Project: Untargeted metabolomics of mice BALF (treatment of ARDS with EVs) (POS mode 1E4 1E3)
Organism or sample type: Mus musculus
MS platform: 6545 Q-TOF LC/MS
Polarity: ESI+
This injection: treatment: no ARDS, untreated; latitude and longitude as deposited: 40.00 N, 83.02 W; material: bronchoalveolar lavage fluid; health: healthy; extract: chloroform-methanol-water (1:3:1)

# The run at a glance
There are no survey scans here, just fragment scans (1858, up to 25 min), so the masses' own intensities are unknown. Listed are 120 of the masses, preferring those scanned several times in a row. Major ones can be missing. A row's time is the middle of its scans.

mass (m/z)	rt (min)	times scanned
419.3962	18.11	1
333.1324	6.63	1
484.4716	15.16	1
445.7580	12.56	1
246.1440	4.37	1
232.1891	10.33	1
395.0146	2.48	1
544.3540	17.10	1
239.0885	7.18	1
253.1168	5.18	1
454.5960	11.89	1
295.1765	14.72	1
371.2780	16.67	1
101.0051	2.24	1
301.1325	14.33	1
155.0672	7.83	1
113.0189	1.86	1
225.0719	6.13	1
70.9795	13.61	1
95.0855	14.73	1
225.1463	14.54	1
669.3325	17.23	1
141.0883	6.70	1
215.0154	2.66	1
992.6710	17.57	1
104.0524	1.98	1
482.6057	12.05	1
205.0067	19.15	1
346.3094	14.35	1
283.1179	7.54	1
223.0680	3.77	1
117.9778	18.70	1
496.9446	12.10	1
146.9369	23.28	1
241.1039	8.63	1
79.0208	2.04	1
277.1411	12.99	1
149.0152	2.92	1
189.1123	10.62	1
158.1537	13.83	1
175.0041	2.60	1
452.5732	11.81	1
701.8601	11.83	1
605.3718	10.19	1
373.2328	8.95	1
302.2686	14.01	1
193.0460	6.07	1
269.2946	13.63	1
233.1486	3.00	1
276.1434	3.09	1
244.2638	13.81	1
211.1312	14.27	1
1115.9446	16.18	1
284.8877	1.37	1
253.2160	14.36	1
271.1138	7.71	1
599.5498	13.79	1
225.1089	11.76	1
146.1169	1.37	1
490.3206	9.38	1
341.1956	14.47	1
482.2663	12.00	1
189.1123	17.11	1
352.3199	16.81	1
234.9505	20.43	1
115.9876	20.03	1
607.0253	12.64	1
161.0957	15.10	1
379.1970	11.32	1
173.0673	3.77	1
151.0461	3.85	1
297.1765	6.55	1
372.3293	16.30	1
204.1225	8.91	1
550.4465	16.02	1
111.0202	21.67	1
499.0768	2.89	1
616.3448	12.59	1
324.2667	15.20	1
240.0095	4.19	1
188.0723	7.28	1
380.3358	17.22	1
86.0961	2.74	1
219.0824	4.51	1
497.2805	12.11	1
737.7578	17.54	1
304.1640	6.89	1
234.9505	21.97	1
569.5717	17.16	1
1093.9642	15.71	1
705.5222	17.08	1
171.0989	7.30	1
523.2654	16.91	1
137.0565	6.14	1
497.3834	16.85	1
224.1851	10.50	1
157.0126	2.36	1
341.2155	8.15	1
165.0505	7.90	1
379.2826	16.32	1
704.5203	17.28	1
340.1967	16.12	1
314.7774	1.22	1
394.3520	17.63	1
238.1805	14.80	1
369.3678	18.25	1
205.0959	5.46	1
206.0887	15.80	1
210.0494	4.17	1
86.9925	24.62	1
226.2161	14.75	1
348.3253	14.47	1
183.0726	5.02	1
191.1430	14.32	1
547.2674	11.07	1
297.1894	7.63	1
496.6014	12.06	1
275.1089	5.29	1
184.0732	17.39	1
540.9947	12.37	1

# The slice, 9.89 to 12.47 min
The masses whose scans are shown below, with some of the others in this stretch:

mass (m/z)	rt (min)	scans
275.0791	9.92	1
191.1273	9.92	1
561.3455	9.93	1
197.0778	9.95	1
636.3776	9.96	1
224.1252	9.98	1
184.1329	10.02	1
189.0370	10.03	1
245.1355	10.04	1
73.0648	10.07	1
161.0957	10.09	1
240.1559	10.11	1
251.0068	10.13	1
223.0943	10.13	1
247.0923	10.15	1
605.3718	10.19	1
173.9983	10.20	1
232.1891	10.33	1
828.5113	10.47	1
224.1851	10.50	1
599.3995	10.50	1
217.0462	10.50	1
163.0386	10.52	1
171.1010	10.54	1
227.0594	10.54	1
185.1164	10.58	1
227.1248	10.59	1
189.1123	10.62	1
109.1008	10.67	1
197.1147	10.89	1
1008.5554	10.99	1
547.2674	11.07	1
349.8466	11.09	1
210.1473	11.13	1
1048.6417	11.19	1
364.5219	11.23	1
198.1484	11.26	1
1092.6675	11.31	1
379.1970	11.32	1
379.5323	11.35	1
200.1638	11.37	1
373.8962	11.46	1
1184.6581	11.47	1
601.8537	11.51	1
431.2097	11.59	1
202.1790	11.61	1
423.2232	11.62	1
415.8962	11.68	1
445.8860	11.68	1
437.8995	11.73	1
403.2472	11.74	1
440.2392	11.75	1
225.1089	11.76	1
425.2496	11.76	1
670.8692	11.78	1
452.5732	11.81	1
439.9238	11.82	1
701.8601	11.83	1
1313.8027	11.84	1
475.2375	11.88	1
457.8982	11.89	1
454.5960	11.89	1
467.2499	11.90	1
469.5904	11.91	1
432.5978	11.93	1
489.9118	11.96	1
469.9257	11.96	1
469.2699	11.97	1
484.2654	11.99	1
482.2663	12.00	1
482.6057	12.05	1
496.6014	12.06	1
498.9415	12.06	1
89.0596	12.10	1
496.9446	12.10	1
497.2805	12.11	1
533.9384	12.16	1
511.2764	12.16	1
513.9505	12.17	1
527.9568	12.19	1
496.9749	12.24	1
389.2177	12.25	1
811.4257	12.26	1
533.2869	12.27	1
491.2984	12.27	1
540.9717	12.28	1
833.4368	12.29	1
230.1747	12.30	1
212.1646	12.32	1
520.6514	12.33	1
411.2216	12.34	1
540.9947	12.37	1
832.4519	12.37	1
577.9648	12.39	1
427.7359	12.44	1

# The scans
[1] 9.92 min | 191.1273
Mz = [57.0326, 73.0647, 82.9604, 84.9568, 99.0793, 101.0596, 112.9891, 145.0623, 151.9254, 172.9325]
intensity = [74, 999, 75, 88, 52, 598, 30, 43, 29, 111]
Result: Ion C9H19O4+, likely [M+H]+ of C9H18O4; structure open. Estimated probability 0.95.
Ranked candidates for C9H18O4 [M+H]+:
0.43 1-(1-methoxypropan-2-yloxy)propan-2-yl acetate, COCC(C)OCC(C)OC(C)=O
0.06 2-(1-methoxypropan-2-yloxy)propyl acetate, COCC(C)OC(C)COC(C)=O
0.04 2-(2-methoxypropoxy)propyl acetate, COC(C)COC(C)COC(C)=O
0.47 none of these
Peak assignments:
57.0326 C3H5O+
73.0647 C4H9O+
99.0793 C6H11O+
101.0596 C5H9O2+

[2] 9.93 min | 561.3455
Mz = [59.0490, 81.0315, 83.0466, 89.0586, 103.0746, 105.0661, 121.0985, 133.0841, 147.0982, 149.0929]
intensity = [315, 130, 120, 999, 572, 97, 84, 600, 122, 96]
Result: No formula scored well. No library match.

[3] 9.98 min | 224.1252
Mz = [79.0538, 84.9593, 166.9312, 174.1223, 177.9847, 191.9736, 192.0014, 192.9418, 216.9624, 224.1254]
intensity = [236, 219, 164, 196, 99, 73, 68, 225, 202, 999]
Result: No formula scored well. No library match.

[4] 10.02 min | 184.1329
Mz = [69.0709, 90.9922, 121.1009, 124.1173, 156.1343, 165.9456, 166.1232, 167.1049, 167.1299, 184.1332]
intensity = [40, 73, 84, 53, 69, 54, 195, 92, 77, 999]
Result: Ion C10H18NO2+, likely [M+H]+ of C10H17NO2; structure open. Estimated probability 0.74.
Peak assignments:
121.1009 C9H13+
166.1232 C10H16NO+
167.1049 C10H15O2+
184.1332 C10H18NO2+ (precursor)

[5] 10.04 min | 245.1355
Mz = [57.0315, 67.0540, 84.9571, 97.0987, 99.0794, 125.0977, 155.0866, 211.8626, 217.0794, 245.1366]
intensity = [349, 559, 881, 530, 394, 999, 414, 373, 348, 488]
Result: Best ion formula, uncertain: C12H21O5+. A better scan would help confirm this. Much of the strong signal is not assigned to this ion.

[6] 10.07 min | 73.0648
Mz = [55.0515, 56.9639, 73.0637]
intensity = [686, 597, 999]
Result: Ion formula C4H9O+; adduct and structure open. A better scan would help confirm this.

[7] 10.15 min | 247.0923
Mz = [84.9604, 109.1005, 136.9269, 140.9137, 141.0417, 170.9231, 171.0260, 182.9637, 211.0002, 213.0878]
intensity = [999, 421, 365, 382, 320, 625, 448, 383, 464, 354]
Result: No formula scored well. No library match.

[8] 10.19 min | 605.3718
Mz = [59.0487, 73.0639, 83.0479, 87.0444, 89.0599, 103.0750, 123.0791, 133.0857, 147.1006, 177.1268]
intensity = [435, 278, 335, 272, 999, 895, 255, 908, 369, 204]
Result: Tentatively COCCOCCOCCOCCOCCOCCOCCOCCOCCOCCOCCOCCOCCO (C27H56O14, [M+H]+). Estimated probability 0.50.
Ranked candidates for C27H56O14 [M+H]+:
0.50 COCCOCCOCCOCCOCCOCCOCCOCCOCCOCCOCCOCCOCCO
0.10 COCC(COCC(COCC(COCC(COCC(COCC(COCCO)OC)OC)OC)OC)OC)OC
0.40 none of these
Peak assignments:
59.0487 C3H7O+
73.0639 C4H9O+
83.0479 C5H7O+
87.0444 C4H7O2+
89.0599 C4H9O2+
103.0750 C5H11O2+
123.0791 C8H11O+
133.0857 C6H13O3+
147.1006 C7H15O3+
177.1268 C12H17O+

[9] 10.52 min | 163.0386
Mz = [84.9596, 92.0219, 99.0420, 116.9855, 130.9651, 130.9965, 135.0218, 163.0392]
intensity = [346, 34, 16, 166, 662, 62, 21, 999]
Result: Likely inorganic or metal-containing ion. Estimated probability 0.80.

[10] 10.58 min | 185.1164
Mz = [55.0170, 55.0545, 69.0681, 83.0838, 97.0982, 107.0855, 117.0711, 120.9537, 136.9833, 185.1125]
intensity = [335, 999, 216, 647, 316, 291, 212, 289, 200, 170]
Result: Best ion formula, uncertain: C10H17O3+. This spectrum alone may not be enough to confirm it. Much of the strong signal is not assigned to this ion.

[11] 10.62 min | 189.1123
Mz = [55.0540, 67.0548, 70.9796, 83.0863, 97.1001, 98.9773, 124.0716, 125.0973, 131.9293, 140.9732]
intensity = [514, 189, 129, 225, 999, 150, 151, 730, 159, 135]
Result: Best ion formula, uncertain: C9H17O4+. This ion alone may not settle the call. Estimated probability 0.67.
Peak assignments:
55.0540 C4H7+
67.0548 C5H7+
83.0863 C6H11+
97.1001 C7H13+

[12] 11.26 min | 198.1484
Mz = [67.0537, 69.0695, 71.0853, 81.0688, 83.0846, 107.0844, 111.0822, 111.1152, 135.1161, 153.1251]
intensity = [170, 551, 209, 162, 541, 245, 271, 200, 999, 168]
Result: Ion formula C11H20NO2+; adduct and structure open. Estimated probability 0.98.
Peak assignments:
67.0537 C5H7+
69.0695 C5H9+
71.0853 C5H11+
81.0688 C6H9+
83.0846 C6H11+
107.0844 C8H11+
111.1152 C8H15+
135.1161 C10H15+

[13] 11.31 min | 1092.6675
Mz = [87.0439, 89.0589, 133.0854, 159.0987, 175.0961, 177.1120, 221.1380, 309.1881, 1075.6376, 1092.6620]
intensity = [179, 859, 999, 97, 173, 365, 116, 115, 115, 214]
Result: Tentatively OCCOCCOCCOCCOCCOCCOCCOCCOCCOCCOCCOCCOCCOCCOCCOCCOCCOCCOCCOCCOCCOCCOCCOCCO (C48H98O25, [M+NH4]+). Estimated probability 0.66.
Ranked candidates for C48H98O25 [M+NH4]+:
0.66 OCCOCCOCCOCCOCCOCCOCCOCCOCCOCCOCCOCCOCCOCCOCCOCCOCCOCCOCCOCCOCCOCCOCCOCCO
0.34 none of these
Peak assignments:
87.0439 C4H7O2+
89.0589 C4H9O2+
133.0854 C6H13O3+
175.0961 C8H15O4+
177.1120 C8H17O4+
221.1380 C10H21O5+
309.1881 C14H29O7+
1075.6376 C48H99O25+
1092.6620 C48H102NO25+ (precursor)

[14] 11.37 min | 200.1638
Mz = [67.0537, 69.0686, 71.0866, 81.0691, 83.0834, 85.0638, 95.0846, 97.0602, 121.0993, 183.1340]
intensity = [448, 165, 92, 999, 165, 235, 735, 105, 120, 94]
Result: Ion formula C11H22NO2+; adduct and structure open. Estimated probability 0.99.
Peak assignments:
67.0537 C5H7+
69.0686 C5H9+
81.0691 C6H9+
85.0638 C5H9O+
95.0846 C7H11+

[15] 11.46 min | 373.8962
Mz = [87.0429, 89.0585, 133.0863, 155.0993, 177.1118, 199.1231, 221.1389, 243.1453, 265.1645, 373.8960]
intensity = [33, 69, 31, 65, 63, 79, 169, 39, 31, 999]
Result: No formula scored well. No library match.

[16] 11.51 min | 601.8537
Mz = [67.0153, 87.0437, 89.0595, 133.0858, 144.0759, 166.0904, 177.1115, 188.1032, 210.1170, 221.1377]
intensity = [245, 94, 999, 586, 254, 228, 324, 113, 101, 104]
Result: No formula scored well. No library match.

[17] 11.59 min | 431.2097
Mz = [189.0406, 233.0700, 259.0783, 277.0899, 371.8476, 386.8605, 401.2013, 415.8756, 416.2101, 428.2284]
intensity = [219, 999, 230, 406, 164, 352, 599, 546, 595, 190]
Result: Mass differences fit CH2O to 401.2013. No formula scored well. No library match.

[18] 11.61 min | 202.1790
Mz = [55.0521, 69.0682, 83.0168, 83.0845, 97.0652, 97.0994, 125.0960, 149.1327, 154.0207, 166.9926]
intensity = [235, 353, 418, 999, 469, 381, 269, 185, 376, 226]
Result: Ion formula C11H24NO2+; adduct and structure open. Estimated probability 0.97.
Peak assignments:
83.0845 C6H11+
97.0652 C6H9O+
125.0960 C8H13O+
149.1327 C11H17+

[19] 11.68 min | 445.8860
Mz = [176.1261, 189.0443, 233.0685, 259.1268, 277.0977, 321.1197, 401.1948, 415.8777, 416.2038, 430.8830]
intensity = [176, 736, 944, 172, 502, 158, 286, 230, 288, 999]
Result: Mass differences fit CH2O to 415.8777. No formula scored well. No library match.

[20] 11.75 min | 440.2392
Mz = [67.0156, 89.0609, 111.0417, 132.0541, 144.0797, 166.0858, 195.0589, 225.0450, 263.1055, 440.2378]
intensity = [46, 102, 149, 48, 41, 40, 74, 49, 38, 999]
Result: No formula scored well. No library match.

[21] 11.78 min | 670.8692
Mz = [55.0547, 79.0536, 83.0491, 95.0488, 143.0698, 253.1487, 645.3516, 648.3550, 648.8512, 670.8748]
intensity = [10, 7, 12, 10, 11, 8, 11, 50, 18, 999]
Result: No formula scored well. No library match.

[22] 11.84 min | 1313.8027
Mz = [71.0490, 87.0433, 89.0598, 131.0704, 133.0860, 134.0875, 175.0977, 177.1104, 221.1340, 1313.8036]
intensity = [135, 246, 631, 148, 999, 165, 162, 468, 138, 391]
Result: Best ion formula, uncertain: C58H122NO30+. What was isolated is the M+1 isotope of that ion. Estimated probability 0.68.

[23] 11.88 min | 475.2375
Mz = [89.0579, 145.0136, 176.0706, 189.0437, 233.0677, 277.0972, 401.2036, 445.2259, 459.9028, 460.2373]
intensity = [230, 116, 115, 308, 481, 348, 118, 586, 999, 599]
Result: Mass differences fit CH2O to 445.2259. No formula scored well. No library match.

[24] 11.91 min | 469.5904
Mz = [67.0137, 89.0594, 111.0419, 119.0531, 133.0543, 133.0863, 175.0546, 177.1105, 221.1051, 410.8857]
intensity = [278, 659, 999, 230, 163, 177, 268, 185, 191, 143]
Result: No formula scored well. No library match.

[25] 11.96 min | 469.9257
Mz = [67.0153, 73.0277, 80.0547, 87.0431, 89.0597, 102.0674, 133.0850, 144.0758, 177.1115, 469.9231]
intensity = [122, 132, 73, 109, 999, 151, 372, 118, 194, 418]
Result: No formula scored well. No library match.

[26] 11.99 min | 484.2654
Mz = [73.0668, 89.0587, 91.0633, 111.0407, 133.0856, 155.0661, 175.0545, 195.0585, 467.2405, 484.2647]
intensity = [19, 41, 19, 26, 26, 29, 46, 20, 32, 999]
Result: Mass differences fit NH3 to 467.2405. No formula scored well. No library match.

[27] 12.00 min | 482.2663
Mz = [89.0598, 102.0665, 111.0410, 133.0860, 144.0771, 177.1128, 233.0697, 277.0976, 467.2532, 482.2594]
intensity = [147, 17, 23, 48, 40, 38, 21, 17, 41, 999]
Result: No formula scored well. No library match.

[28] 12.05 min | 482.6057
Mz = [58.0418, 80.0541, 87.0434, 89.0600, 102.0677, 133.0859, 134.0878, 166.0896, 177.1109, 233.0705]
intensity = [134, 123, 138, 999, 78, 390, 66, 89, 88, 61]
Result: No formula scored well. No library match.

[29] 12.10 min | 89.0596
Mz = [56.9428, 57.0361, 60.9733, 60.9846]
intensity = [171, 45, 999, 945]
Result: Best ion formula, uncertain: C4H9O2+. Much of the strong signal is not assigned to this ion.

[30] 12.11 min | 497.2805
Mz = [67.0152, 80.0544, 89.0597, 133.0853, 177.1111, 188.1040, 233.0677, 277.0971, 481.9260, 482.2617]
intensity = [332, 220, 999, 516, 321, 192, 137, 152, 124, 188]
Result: No formula scored well. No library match.

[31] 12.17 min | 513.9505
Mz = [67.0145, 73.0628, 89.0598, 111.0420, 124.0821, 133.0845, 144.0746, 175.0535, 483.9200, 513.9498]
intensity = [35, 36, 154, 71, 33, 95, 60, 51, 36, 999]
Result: No formula scored well. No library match.

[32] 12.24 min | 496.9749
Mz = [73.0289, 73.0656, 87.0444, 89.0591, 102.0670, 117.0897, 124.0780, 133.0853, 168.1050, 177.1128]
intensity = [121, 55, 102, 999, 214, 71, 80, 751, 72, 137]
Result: No formula scored well. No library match.

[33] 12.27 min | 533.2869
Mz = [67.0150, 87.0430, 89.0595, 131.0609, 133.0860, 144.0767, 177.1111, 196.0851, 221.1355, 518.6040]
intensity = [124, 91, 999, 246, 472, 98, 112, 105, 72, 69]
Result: No formula scored well. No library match.

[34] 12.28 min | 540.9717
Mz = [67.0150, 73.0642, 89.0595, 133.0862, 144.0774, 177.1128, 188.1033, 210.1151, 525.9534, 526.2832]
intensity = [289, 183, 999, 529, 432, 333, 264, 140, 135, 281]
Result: No formula scored well. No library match.

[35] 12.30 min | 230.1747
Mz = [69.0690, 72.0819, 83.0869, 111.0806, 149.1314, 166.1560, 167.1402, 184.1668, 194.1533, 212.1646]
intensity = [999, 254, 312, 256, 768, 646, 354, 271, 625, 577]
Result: Ion C12H24NO3+, likely [M+H]+ of C12H23NO3; structure open. Estimated probability 0.96. Likely class: Fatty Acyls.
Ranked candidates for C12H23NO3 [M+H]+:
0.20 12-amino-12-oxododecanoic acid, NC(=O)CCCCCCCCCCC(=O)O (in silico)
0.80 none of these
Peak assignments:
69.0690 C5H9+
111.0806 C7H11O+
149.1314 C11H17+
194.1533 C12H20NO+
212.1646 C12H22NO2+

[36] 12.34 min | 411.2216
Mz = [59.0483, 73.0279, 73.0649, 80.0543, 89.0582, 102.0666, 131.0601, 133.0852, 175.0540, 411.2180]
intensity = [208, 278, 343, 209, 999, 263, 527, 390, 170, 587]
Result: No formula scored well. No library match.

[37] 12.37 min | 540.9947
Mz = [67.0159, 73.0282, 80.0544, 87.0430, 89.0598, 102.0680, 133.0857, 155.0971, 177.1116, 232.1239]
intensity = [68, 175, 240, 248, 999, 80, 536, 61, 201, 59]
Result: No formula scored well. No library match.

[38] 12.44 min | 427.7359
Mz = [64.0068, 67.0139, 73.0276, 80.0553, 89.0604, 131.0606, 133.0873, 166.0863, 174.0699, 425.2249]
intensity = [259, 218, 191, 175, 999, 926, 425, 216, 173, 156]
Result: No formula scored well. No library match.

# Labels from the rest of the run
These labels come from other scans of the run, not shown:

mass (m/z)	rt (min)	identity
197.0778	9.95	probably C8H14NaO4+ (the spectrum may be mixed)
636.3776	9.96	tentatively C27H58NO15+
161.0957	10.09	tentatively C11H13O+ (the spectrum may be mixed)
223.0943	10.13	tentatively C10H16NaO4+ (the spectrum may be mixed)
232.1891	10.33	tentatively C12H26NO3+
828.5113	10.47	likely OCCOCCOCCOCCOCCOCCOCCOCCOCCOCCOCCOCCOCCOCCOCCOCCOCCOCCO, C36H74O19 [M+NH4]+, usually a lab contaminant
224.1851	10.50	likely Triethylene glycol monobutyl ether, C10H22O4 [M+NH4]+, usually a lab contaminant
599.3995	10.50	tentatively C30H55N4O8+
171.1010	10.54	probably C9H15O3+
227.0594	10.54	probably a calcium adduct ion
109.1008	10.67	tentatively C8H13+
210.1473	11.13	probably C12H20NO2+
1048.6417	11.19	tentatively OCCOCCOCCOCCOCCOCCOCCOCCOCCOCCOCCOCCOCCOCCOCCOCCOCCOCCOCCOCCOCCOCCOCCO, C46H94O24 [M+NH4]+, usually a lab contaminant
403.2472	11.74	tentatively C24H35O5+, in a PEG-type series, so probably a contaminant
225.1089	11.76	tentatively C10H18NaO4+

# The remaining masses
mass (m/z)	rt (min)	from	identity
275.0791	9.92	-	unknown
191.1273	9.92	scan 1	probably C9H18O4 [M+H]+
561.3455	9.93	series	likely a PEG-type polymer or detergent, in a series with steps of C2H4O
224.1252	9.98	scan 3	unknown
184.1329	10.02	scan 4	probably C10H17NO2 [M+H]+
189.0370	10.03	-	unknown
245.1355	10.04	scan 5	tentatively C12H21O5+ (the spectrum may be mixed)
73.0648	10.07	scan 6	probably C4H9O+
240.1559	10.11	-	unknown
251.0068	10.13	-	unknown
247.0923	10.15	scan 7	unknown
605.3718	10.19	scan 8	tentatively COCCOCCOCCOCCOCCOCCOCCOCCOCCOCCOCCOCCOCCO, C27H56O14 [M+H]+, usually a lab contaminant
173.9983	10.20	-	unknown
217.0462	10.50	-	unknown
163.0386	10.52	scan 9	probably an inorganic or metal-containing ion
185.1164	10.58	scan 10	tentatively C10H17O3+ (the spectrum may be mixed)
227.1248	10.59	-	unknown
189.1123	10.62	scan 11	tentatively C9H17O4+
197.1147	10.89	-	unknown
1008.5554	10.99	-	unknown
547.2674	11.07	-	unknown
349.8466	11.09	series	likely a PEG-type polymer or detergent, in a series with steps of C2H4O
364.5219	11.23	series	likely a PEG-type polymer or detergent, in a series with steps of C2H4O
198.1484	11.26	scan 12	C11H20NO2+
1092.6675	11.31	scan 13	tentatively OCCOCCOCCOCCOCCOCCOCCOCCOCCOCCOCCOCCOCCOCCOCCOCCOCCOCCOCCOCCOCCOCCOCCOCCO, C48H98O25 [M+NH4]+, usually a lab contaminant
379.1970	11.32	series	likely a PEG-type polymer or detergent, in a series with steps of C2H4O
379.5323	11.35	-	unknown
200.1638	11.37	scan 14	C11H22NO2+
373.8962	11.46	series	likely a PEG-type polymer or detergent, in a series with steps of C2H4O
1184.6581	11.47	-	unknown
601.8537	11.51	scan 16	unknown
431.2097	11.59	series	likely a PEG-type polymer or detergent, in a series with steps of C2H4O
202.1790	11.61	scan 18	C11H24NO2+
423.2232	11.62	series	likely a PEG-type polymer or detergent, in a series with steps of C2H4O
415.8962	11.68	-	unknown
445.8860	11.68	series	likely a PEG-type polymer or detergent, in a series with steps of C2H4O
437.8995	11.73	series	likely a PEG-type polymer or detergent, in a series with steps of C2H4O
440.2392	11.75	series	likely a PEG-type polymer or detergent, in a series with steps of C2H4O
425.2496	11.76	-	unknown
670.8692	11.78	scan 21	unknown
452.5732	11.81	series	likely a PEG-type polymer or detergent, in a series with steps of C2H4O
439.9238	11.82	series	likely a PEG-type polymer or detergent, in a series with steps of C2H4O
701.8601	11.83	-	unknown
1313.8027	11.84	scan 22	perhaps an isotope peak of C58H122NO30+
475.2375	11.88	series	likely a PEG-type polymer or detergent, in a series with steps of C2H4O
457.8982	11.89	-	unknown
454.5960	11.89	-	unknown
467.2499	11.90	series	likely a PEG-type polymer or detergent, in a series with steps of C2H4O
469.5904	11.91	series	likely a PEG-type polymer or detergent, in a series with steps of C2H4O
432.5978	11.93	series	likely a PEG-type polymer or detergent, in a series with steps of C2H4O
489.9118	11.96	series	likely a PEG-type polymer or detergent, in a series with steps of C2H4O
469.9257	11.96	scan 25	unknown
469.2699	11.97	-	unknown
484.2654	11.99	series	likely a PEG-type polymer or detergent, in a series with steps of C2H4O
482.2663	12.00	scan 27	unknown
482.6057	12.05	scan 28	unknown
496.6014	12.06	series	likely a PEG-type polymer or detergent, in a series with steps of C2H4O
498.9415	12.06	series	likely a PEG-type polymer or detergent, in a series with steps of C2H4O
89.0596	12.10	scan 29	tentatively C4H9O2+ (the spectrum may be mixed)
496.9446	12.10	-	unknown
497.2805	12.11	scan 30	unknown
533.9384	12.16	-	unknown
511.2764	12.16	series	likely a PEG-type polymer or detergent, in a series with steps of C2H4O
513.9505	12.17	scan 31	unknown
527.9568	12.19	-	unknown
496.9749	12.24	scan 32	unknown
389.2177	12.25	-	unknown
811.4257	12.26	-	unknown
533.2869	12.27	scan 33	unknown
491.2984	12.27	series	likely a PEG-type polymer or detergent, in a series with steps of C2H4O
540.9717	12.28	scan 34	unknown
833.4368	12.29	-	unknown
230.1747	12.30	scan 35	probably C12H23NO3 [M+H]+
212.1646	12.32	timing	probably [M+H-H2O]+ of the molecule that gives 230.1747 (C12H23NO3)
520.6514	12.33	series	likely a PEG-type polymer or detergent, in a series with steps of C2H4O
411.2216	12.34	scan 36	unknown
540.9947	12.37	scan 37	unknown
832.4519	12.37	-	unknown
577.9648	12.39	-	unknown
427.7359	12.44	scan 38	unknown

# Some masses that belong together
- At 12.30 min, 2 masses probably come from one molecule, C12H23NO3: 230.1747 [M+H]+ and 212.1646 [M+H-H2O]+.